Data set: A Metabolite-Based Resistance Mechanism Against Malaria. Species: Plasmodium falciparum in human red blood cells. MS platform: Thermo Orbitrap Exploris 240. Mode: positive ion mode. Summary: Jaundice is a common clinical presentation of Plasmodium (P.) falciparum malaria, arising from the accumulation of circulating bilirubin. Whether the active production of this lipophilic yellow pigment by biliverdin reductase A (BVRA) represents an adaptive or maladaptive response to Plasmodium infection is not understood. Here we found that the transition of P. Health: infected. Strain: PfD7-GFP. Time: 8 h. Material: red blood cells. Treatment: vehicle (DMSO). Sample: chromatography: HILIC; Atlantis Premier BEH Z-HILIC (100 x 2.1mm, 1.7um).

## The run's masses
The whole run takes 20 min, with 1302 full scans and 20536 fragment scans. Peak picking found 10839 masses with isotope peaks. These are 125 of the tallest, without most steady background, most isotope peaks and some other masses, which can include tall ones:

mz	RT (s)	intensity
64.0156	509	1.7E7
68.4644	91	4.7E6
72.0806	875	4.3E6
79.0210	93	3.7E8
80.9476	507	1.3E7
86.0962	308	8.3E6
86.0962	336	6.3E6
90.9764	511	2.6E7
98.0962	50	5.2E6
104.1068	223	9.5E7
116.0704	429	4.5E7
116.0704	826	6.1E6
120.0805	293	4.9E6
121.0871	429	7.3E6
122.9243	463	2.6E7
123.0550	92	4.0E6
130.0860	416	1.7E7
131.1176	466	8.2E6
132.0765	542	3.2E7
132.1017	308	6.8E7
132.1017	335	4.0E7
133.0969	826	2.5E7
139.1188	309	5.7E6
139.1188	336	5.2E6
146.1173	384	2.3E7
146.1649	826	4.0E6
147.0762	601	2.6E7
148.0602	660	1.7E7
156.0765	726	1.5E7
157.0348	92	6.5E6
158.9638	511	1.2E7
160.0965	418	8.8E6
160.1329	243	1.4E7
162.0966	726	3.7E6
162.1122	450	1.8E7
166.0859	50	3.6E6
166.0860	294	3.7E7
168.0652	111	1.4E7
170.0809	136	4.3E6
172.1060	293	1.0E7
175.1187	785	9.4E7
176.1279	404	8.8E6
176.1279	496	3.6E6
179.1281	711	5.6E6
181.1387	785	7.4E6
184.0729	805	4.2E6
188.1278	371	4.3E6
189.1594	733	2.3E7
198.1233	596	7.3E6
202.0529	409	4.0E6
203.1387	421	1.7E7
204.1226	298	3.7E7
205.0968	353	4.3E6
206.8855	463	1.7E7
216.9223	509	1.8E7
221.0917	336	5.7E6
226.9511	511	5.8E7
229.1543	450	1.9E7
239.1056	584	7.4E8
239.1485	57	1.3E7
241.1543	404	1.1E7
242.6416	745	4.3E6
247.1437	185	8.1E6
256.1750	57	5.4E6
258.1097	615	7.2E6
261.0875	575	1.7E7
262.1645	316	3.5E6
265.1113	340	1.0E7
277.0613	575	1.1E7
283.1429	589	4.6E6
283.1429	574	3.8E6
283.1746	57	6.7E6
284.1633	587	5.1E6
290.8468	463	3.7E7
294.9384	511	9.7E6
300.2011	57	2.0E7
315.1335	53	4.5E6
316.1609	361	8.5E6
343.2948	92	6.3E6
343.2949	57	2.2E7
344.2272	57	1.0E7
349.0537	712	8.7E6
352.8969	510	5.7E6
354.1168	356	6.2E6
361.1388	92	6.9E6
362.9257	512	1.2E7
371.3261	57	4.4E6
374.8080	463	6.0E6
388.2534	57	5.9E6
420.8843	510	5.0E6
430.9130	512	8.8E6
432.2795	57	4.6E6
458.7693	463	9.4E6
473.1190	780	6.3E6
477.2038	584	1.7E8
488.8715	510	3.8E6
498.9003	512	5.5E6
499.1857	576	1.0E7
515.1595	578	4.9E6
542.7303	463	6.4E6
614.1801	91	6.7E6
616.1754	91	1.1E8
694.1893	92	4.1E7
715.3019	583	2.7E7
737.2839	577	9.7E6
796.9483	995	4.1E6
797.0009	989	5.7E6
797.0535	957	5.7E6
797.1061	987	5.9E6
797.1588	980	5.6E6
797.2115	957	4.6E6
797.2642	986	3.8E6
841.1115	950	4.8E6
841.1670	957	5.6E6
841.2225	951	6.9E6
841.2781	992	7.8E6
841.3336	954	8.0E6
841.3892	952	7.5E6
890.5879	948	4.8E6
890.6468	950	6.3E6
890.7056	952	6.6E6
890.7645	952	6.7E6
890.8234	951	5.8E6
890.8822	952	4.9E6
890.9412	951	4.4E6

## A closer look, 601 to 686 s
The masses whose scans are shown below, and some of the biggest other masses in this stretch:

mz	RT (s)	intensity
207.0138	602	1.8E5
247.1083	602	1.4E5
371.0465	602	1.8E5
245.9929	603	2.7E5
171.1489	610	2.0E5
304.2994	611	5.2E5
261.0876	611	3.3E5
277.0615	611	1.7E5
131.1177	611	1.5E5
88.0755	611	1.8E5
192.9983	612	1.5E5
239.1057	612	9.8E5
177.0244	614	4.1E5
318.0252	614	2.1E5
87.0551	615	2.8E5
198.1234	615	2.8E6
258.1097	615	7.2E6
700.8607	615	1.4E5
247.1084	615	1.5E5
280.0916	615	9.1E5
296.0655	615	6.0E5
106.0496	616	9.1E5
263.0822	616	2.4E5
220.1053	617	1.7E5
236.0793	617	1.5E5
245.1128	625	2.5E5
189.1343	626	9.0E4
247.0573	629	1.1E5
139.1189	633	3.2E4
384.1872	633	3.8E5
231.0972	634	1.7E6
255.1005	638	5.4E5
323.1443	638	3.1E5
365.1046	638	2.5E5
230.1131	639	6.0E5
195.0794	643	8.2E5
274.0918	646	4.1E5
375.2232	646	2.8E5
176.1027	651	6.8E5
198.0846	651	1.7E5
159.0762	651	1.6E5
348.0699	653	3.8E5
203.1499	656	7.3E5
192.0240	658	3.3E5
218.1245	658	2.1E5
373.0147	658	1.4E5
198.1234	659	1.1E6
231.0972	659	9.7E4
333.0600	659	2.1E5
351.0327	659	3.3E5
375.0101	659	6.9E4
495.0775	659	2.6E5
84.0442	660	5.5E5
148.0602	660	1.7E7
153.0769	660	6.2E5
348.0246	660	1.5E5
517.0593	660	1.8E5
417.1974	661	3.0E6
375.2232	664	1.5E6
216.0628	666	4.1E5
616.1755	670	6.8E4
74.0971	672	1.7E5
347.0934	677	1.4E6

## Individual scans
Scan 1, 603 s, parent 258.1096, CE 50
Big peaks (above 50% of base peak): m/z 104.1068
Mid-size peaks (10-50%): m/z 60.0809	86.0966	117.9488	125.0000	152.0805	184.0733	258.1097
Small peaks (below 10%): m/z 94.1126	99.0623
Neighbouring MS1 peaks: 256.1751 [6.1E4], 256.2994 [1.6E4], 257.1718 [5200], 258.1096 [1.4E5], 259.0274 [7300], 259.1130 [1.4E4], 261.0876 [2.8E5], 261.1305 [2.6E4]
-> Putatively Glycero-3-phosphocholine (C8H20NO6P, [M+H]+): C[N+](C)(C)CCOP(=O)([O-])OCC(O)CO.
Fragment ions:
60.0809 = C3H10N+
86.0966 = C5H12N+
104.1068 = C5H14NO+
125.0000 = C2H6O4P+
184.0733 = C5H15NO4P+
258.1097 = precursor

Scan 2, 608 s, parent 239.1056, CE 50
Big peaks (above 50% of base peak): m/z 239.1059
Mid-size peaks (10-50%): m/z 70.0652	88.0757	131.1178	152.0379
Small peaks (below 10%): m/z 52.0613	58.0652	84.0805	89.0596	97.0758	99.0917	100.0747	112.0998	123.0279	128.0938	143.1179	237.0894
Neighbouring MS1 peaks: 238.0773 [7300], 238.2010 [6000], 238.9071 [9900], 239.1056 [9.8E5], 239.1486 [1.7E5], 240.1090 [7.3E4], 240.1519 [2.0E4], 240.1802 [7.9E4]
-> Level 2: 4-(2-Hydroxyethyl)-1-piperazineethanesulfonic acid | C8H18N2O4S | [M+H]+ | O=S(=O)([O-])CCN1CC[NH+](CCO)CC1.
Fragment ions:
58.0652 = C3H8N+
70.0652 = C4H8N+
84.0805 = C5H10N+
88.0757 = C4H10NO+
97.0758 = C5H9N2+
99.0917 = C5H11N2+
100.0747 = C5H10NO+
131.1178 = C6H15N2O+
143.1179 = C7H15N2O+
152.0379 = C4H10NO3S+
239.1059 = precursor

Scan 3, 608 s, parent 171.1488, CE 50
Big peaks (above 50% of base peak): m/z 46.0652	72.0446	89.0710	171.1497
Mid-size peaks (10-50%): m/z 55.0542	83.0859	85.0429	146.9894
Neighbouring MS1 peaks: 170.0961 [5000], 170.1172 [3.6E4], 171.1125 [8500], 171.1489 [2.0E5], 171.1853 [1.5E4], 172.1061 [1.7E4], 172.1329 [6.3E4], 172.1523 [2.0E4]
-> 3-Cyclohexyl-1,1-dimethylurea, CN(C)C(=O)NC1CCCCC1; C9H18N2O, [M+H]+. No standard was run. (p = 0.91). Likely class: Organic carbonic acids and derivatives.
Fragment ions:
46.0652 = C2H8N+
55.0542 = C4H7+
72.0446 = C3H6NO+
83.0859 = C6H11+ (piece *C1CCCCC1)
89.0710 = C3H9N2O+
171.1497 = precursor
Candidates for C9H18N2O [M+H]+, with the chance of each:
3-Cyclohexyl-1,1-dimethylurea, CN(C)C(=O)NC1CCCCC1: 91%
other: 9%

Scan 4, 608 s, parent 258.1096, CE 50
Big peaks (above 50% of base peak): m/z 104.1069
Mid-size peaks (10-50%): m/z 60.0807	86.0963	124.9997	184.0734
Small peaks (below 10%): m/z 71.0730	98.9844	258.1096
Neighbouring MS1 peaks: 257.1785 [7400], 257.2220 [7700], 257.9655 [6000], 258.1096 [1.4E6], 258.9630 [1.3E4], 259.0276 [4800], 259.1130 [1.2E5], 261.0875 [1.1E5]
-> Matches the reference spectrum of Glycero-3-phosphocholine. Formula C8H20NO6P, ion [M+H]+, structure C[N+](C)(C)CCOP(=O)([O-])OCC(O)CO. Class: Lipids and lipid-like molecules > Glycerophospholipids.
Fragment ions:
60.0807 = C3H10N+
86.0963 = C5H12N+
98.9844 = H4O4P+
104.1069 = C5H14NO+
124.9997 = C2H6O4P+
184.0734 = C5H15NO4P+
258.1096 = precursor

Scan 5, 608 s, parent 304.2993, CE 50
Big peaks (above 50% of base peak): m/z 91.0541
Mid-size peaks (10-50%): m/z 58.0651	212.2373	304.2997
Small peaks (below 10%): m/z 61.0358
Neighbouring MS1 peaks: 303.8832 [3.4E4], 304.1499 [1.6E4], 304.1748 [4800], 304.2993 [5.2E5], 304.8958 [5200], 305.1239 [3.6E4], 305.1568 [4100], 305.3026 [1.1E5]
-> [M]+ of C21H38N: Benzododecinium, CCCCCCCCCCCC[N+](C)(C)Cc1ccccc1, or an isomer much like it. (p = 0.97).
Fragment ions:
58.0651 = C3H8N+
91.0541 = C7H7+
212.2373 = C14H30N+
304.2997 = precursor

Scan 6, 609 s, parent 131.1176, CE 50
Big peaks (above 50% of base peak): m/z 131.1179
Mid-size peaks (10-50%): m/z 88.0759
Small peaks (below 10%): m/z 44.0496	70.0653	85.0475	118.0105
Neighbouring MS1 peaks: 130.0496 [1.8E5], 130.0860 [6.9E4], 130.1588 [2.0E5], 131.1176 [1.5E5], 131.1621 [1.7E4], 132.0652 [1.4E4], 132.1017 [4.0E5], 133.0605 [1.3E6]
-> The ion is C6H15N2O+. Possibly formed in the source. (p = 1.00).
Fragment ions:
44.0496 = C2H6N+
70.0653 = C4H8N+
88.0759 = C4H10NO+
131.1179 = precursor

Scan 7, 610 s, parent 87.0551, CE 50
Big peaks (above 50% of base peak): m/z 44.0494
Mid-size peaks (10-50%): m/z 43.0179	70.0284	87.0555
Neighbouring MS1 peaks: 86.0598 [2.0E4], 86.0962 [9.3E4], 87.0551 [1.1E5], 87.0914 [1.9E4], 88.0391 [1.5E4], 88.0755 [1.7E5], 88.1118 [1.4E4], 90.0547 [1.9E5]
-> Ion C3H7N2O+, likely [M+H]+ of C3H6N2O; structure open. (p = 0.98).
Fragment ions:
43.0179 = C2H3O+
44.0494 = C2H6N+
70.0284 = C3H4NO+
87.0555 = precursor
Candidates for C3H6N2O [M+H]+, with the chance of each:
4-aminoazetidin-2-one, NC1CC(=O)N1: 14%
4-methyl-1,3-diazetidin-2-one, CC1NC(=O)N1: 13%
2-Imidazolidinone, O=C1NCCN1: 11%
other: 62%

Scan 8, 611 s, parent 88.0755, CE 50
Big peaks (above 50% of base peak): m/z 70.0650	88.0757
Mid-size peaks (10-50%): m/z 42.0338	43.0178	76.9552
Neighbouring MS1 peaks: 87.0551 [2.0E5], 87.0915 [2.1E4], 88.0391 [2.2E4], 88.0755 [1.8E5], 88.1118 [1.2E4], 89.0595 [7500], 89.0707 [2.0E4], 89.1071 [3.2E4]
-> Ion C4H10NO+, likely [M+H]+ of C4H9NO; structure open. (p = 0.92).
Fragment ions:
42.0338 = C2H4N+
43.0178 = C2H3O+
70.0650 = C4H8N+
88.0757 = precursor
Candidates for C4H9NO [M+H]+, with the chance of each:
Dimethylacetamide, CC(=O)N(C)C: 10%
N-ethylacetamide, CCNC(C)=O: 6%
2-(1-Aziridinyl)ethanol, OCCN1CC1: 4%
other: 80%

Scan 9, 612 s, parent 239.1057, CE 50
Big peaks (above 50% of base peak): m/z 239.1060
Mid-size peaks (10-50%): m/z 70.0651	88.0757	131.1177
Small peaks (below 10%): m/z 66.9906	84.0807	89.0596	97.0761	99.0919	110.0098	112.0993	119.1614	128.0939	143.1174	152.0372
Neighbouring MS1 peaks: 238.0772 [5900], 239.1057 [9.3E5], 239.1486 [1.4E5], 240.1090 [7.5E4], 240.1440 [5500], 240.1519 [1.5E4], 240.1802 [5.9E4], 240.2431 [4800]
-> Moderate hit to 4-(2-Hydroxyethyl)-1-piperazineethanesulfonic acid, C(O)C[NH+]1CCN(CCS(=O)(=O)[O-])CC1; C8H18N2O4S as [M+H]+. The formula is firmer than the structure. Belongs to Organoheterocyclic compounds > Diazinanes.
Fragment ions:
70.0651 = C4H8N+
84.0807 = C5H10N+
88.0757 = C4H10NO+
97.0761 = C5H9N2+
99.0919 = C5H11N2+
131.1177 = C6H15N2O+
143.1174 = C7H15N2O+
152.0372 = C4H10NO3S+
239.1060 = precursor

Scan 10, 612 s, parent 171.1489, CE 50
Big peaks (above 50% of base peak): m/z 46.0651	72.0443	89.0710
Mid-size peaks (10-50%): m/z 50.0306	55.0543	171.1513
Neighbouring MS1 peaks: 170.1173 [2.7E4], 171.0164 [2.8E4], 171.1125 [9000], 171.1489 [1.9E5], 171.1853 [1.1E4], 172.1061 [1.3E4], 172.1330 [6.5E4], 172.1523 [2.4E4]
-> 3-Cyclohexyl-1,1-dimethylurea, CN(C)C(=O)NC1CCCCC1; C9H18N2O, [M+H]+. No standard was run. (p = 0.91). Likely class: Organic carbonic acids and derivatives.
Fragment ions:
46.0651 = C2H8N+
55.0543 = C4H7+
72.0443 = C3H6NO+
89.0710 = C3H9N2O+
Candidates for C9H18N2O [M+H]+, with the chance of each:
3-Cyclohexyl-1,1-dimethylurea, CN(C)C(=O)NC1CCCCC1: 91%
other: 9%

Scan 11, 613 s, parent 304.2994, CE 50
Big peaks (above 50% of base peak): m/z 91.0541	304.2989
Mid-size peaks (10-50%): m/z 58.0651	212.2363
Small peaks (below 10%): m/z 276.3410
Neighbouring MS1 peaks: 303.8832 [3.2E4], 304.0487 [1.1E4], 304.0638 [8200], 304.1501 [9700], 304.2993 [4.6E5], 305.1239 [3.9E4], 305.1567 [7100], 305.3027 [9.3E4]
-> [M]+ of C21H38N: Benzododecinium, CCCCCCCCCCCC[N+](C)(C)Cc1ccccc1, or an isomer much like it. (p = 0.97). Likely class: Benzene and substituted derivatives.
Fragment ions:
58.0651 = C3H8N+
91.0541 = C7H7+
212.2363 = C14H30N+
304.2989 = precursor

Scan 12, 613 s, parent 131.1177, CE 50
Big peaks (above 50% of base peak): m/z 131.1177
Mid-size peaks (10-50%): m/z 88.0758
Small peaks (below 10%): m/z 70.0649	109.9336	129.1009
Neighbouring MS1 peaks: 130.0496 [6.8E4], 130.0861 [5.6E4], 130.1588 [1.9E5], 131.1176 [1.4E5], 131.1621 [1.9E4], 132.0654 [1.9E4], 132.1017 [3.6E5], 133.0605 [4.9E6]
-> The ion is C6H15N2O+. Possibly formed in the source. (p = 1.00).
Fragment ions:
70.0649 = C4H8N+
88.0758 = C4H10NO+
131.1177 = precursor

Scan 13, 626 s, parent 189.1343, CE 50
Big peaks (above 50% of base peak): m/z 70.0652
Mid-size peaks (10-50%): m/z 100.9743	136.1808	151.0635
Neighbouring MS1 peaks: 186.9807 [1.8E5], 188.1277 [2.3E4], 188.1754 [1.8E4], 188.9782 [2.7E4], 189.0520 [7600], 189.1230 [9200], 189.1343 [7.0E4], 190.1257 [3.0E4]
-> The ion is C7H17N4O2+. (p = 0.92).
Fragment ions:
70.0652 = C4H8N+
Candidates for C7H16N4O2 [M+H]+, with the chance of each:
Targinine, CNC(=N)NCCCC(N)C(=O)O: 15%
other: 85%

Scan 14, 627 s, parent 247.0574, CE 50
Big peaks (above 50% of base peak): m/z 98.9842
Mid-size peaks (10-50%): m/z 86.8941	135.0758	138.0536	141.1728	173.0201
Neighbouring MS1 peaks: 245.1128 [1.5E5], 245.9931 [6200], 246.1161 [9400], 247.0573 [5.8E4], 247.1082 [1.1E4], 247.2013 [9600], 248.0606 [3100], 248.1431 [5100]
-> The ion is C6H16O8P+. (p = 0.92).
Fragment ions:
98.9842 = H4O4P+
173.0201 = C3H10O6P+
Candidates for C6H15O8P [M+H]+, with the chance of each:
glycero-3-phospho-(1'-glycerol), O=P(O)(OCC(O)CO)OCC(O)CO: 46%
O=P(O)(OCC(O)CO)OC(CO)CO: 4%
other: 50%

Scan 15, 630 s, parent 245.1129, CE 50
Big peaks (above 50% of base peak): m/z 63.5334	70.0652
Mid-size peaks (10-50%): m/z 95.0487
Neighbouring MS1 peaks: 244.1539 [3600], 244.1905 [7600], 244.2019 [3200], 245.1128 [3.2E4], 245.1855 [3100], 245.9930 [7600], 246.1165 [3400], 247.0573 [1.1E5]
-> The ion is C10H17N2O5+. A better scan would help confirm this. (p = 0.91).
Fragment ions:
70.0652 = C4H8N+
95.0487 = C6H7O+
Candidates for C10H16N2O5 [M+H]+, with the chance of each:
Prolylglutamic acid, O=C(O)CCC(NC(=O)C1CCCN1)C(=O)O: 30%
other: 70%

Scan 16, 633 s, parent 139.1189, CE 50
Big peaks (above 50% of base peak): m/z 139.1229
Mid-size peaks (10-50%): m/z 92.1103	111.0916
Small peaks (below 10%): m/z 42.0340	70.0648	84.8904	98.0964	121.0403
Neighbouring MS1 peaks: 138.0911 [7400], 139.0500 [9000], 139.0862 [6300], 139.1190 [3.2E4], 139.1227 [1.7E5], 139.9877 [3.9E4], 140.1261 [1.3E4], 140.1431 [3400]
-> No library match. Formula: undetermined. The spectrum may be mixed.

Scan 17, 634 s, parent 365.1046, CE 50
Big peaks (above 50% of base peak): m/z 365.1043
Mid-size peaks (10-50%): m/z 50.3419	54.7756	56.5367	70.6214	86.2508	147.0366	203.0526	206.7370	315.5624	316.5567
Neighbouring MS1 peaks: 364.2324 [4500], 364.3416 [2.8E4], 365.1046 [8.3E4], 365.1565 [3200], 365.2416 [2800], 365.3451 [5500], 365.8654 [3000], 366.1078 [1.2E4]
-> The ion is C12H22NaO11+. A better scan would help confirm this. Some main peaks are unassigned, so the spectrum may be mixed.

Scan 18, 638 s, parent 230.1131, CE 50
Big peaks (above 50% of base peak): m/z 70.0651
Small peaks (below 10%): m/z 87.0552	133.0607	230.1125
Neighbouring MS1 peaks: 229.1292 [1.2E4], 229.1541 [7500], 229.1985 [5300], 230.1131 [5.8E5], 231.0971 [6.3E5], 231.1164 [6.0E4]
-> The ion is C9H16N3O4+. (p = 0.95). Likely class: Carboxylic acids and derivatives.
Fragment ions:
70.0651 = C4H8N+
230.1125 = precursor

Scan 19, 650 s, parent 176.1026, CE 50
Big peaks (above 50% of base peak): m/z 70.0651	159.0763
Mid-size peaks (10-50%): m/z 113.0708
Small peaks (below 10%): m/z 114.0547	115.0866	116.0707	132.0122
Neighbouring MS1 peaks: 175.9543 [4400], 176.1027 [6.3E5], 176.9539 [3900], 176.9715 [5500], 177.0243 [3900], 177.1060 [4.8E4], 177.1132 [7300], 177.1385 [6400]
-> Citrulline, C6H13N3O3, [M+H]+, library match (level 2). SMILES NC(=O)NCCCC(N)C(=O)O.
Fragment ions:
70.0651 = C4H8N+
113.0708 = C5H9N2O+
114.0547 = C5H8NO2+
115.0866 = C5H11N2O+
116.0707 = C5H10NO2+ (piece *CCCC(N)C(=O)O)
159.0763 = C6H11N2O3+

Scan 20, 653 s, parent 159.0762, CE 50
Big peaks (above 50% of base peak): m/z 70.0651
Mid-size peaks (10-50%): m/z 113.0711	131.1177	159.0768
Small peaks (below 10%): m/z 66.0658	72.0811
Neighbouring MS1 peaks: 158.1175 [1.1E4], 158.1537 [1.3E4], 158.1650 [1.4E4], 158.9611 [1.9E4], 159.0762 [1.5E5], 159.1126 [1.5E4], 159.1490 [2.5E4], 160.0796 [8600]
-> Appears at about the same time as scan 19, and together they fit one molecule, C6H13N3O3, as [M+H]+ there and [M+H-NH3]+ here. So this ion is probably C6H11N2O3+.
Fragment ions:
70.0651 = C4H8N+
72.0811 = C4H10N+
113.0711 = C5H9N2O+
159.0768 = precursor

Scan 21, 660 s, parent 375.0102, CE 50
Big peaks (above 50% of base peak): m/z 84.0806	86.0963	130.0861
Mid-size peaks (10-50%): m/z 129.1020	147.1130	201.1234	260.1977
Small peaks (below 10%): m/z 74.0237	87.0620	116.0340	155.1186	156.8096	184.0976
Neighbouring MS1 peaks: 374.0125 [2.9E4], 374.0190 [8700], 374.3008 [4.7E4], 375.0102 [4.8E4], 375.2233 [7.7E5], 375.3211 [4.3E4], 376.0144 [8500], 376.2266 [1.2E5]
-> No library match. Formula: undetermined. By mass alone: 147.1130 C6H15N2O2+, 130.0861 C6H12NO2+, 129.1020 C6H13N2O+, 86.0963 C5H12N+, 84.0806 C5H10N+, 74.0237 C2H4NO2+. Often a marker: 86.0963 (leucine or isoleucine immonium), 84.0806 (lysine or pipecolate immonium); isomers are possible. The spectrum may be mixed.

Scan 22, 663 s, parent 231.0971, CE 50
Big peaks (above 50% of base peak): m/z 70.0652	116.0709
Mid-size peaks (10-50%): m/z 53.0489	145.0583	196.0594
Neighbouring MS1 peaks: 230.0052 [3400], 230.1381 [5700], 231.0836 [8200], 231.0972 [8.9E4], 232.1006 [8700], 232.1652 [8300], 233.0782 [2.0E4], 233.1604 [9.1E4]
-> The ion is C9H15N2O5+. (p = 0.97). Likely class: Carboxylic acids and derivatives.
Fragment ions:
70.0652 = C4H8N+
116.0709 = C5H10NO2+
196.0594 = C9H10NO4+
Candidates for C9H14N2O5 [M+H]+, with the chance of each:
Aspartyl-proline, NC(CC(=O)O)C(=O)N1CCCC1C(=O)O: 26%
other: 74%

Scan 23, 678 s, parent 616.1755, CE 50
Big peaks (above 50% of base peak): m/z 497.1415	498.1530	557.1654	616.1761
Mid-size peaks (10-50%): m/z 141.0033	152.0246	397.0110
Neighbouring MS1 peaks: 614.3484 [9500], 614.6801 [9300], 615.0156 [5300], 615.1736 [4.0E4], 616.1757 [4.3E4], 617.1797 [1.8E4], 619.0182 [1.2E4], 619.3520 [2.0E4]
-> Formula only (level 4): C27H24F3N7O7, [M+H]+.

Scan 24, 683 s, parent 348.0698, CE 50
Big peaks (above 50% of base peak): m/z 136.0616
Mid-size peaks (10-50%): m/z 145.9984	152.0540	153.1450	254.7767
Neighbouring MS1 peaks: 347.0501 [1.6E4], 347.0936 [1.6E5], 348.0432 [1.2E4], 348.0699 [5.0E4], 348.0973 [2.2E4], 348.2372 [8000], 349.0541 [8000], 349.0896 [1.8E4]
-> Ion C10H15N5O7P+, likely [M+H]+ of C10H14N5O7P; structure open. (p = 0.76).
Fragment ions:
136.0616 = C5H6N5+

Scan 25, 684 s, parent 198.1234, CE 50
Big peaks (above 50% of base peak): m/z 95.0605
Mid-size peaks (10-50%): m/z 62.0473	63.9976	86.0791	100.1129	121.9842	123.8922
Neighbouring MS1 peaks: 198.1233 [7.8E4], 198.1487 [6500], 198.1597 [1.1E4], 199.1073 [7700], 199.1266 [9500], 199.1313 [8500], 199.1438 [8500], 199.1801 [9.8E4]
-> Tentative composition C9H16N3O2+. (p = 0.51).
Fragment ions:
95.0605 = C5H7N2+
100.1129 = C6H14N+

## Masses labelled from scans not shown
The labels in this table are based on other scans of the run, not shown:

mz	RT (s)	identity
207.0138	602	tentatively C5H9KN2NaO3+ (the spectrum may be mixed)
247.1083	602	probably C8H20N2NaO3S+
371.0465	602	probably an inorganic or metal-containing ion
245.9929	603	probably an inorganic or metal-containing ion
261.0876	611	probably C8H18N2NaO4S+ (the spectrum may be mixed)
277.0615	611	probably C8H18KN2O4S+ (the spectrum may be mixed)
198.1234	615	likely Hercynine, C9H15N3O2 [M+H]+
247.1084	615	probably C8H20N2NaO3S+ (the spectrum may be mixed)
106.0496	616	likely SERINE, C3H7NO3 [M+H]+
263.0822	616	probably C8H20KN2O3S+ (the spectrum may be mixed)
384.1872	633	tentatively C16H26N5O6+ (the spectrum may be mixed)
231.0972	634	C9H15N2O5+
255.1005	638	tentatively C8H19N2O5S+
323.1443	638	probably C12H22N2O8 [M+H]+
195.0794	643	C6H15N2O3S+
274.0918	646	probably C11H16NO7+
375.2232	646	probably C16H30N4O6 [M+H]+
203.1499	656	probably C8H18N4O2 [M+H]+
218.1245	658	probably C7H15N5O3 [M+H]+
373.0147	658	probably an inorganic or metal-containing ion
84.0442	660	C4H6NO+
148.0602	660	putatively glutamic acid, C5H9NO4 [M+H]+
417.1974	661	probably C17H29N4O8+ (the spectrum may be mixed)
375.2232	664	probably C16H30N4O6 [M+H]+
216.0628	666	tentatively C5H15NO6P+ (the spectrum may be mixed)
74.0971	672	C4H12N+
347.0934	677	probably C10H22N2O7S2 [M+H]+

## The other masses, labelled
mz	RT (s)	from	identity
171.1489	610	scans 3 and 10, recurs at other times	3-Cyclohexyl-1,1-dimethylurea, C9H18N2O [M+H]+ (perhaps background, or a peak's tail)
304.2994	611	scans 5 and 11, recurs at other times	Benzododecinium or an isomer, C21H38N [M]+, usually a lab contaminant (perhaps background, or a peak's tail)
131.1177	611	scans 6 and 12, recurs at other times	C6H15N2O+ (perhaps background, or a peak's tail)
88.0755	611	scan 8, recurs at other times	probably C4H9NO [M+H]+ (perhaps background, or a peak's tail)
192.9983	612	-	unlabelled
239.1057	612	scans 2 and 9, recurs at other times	putatively 4-(2-Hydroxyethyl)-1-piperazineethanesulfonic acid, C8H18N2O4S [M+H]+, usually a lab contaminant (perhaps background, or a peak's tail)
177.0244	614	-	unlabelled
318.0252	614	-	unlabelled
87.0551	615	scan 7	probably C3H6N2O [M+H]+
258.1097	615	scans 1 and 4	putatively Glycero-3-phosphocholine, C8H20NO6P [M+H]+
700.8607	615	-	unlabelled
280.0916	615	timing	probably [M+Na]+ of the molecule that gives 258.1097 (putatively Glycero-3-phosphocholine)
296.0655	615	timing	probably [M+K]+ of the molecule that gives 258.1097 (putatively Glycero-3-phosphocholine)
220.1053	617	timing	probably [M+Na]+ of the molecule that gives 198.1234 (likely Hercynine)
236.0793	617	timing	probably [M+K]+ of the molecule that gives 198.1234 (likely Hercynine)
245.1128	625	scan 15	probably C10H17N2O5+
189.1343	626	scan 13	C7H17N4O2+
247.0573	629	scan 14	C6H16O8P+
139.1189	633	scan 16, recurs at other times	unlabelled (perhaps background, or a peak's tail)
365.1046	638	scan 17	probably C12H22NaO11+ (the spectrum may be mixed)
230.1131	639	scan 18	C9H16N3O4+
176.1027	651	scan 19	putatively Citrulline, C6H13N3O3 [M+H]+
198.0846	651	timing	probably [M+Na]+ of the molecule that gives 176.1027 (putatively Citrulline)
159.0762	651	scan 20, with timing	probably [M+H-NH3]+ of the molecule that gives 176.1027 (putatively Citrulline)
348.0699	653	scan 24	probably C10H14N5O7P [M+H]+
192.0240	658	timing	probably [M+2Na-H]+ of the molecule that gives 148.0602 (putatively glutamic acid)
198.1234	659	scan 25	tentatively C9H16N3O2+
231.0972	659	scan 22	C9H15N2O5+
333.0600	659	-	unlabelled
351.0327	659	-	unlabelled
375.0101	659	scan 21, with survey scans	probably an isotope peak of 373.0147
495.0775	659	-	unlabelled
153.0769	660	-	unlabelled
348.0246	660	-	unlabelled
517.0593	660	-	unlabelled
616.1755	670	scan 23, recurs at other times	probably C27H24F3N7O7 [M+H]+ (perhaps background, or a peak's tail)

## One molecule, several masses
- At 615 s, 3 masses probably come from one molecule, putatively Glycero-3-phosphocholine (C8H20NO6P): 258.1097 [M+H]+, 280.0916 [M+Na]+ and 296.0655 [M+K]+.
- At 615 s, 3 masses probably come from one molecule, likely Hercynine (C9H15N3O2): 198.1234 [M+H]+, 220.1053 [M+Na]+ and 236.0793 [M+K]+.
- At 651 s, 3 masses probably come from one molecule, putatively Citrulline (C6H13N3O3): 176.1027 [M+H]+, 198.0846 [M+Na]+ and 159.0762 [M+H-NH3]+.
- At 660 s, 2 masses probably come from one molecule, putatively glutamic acid (C5H9NO4): 148.0602 [M+H]+ and 192.0240 [M+2Na-H]+.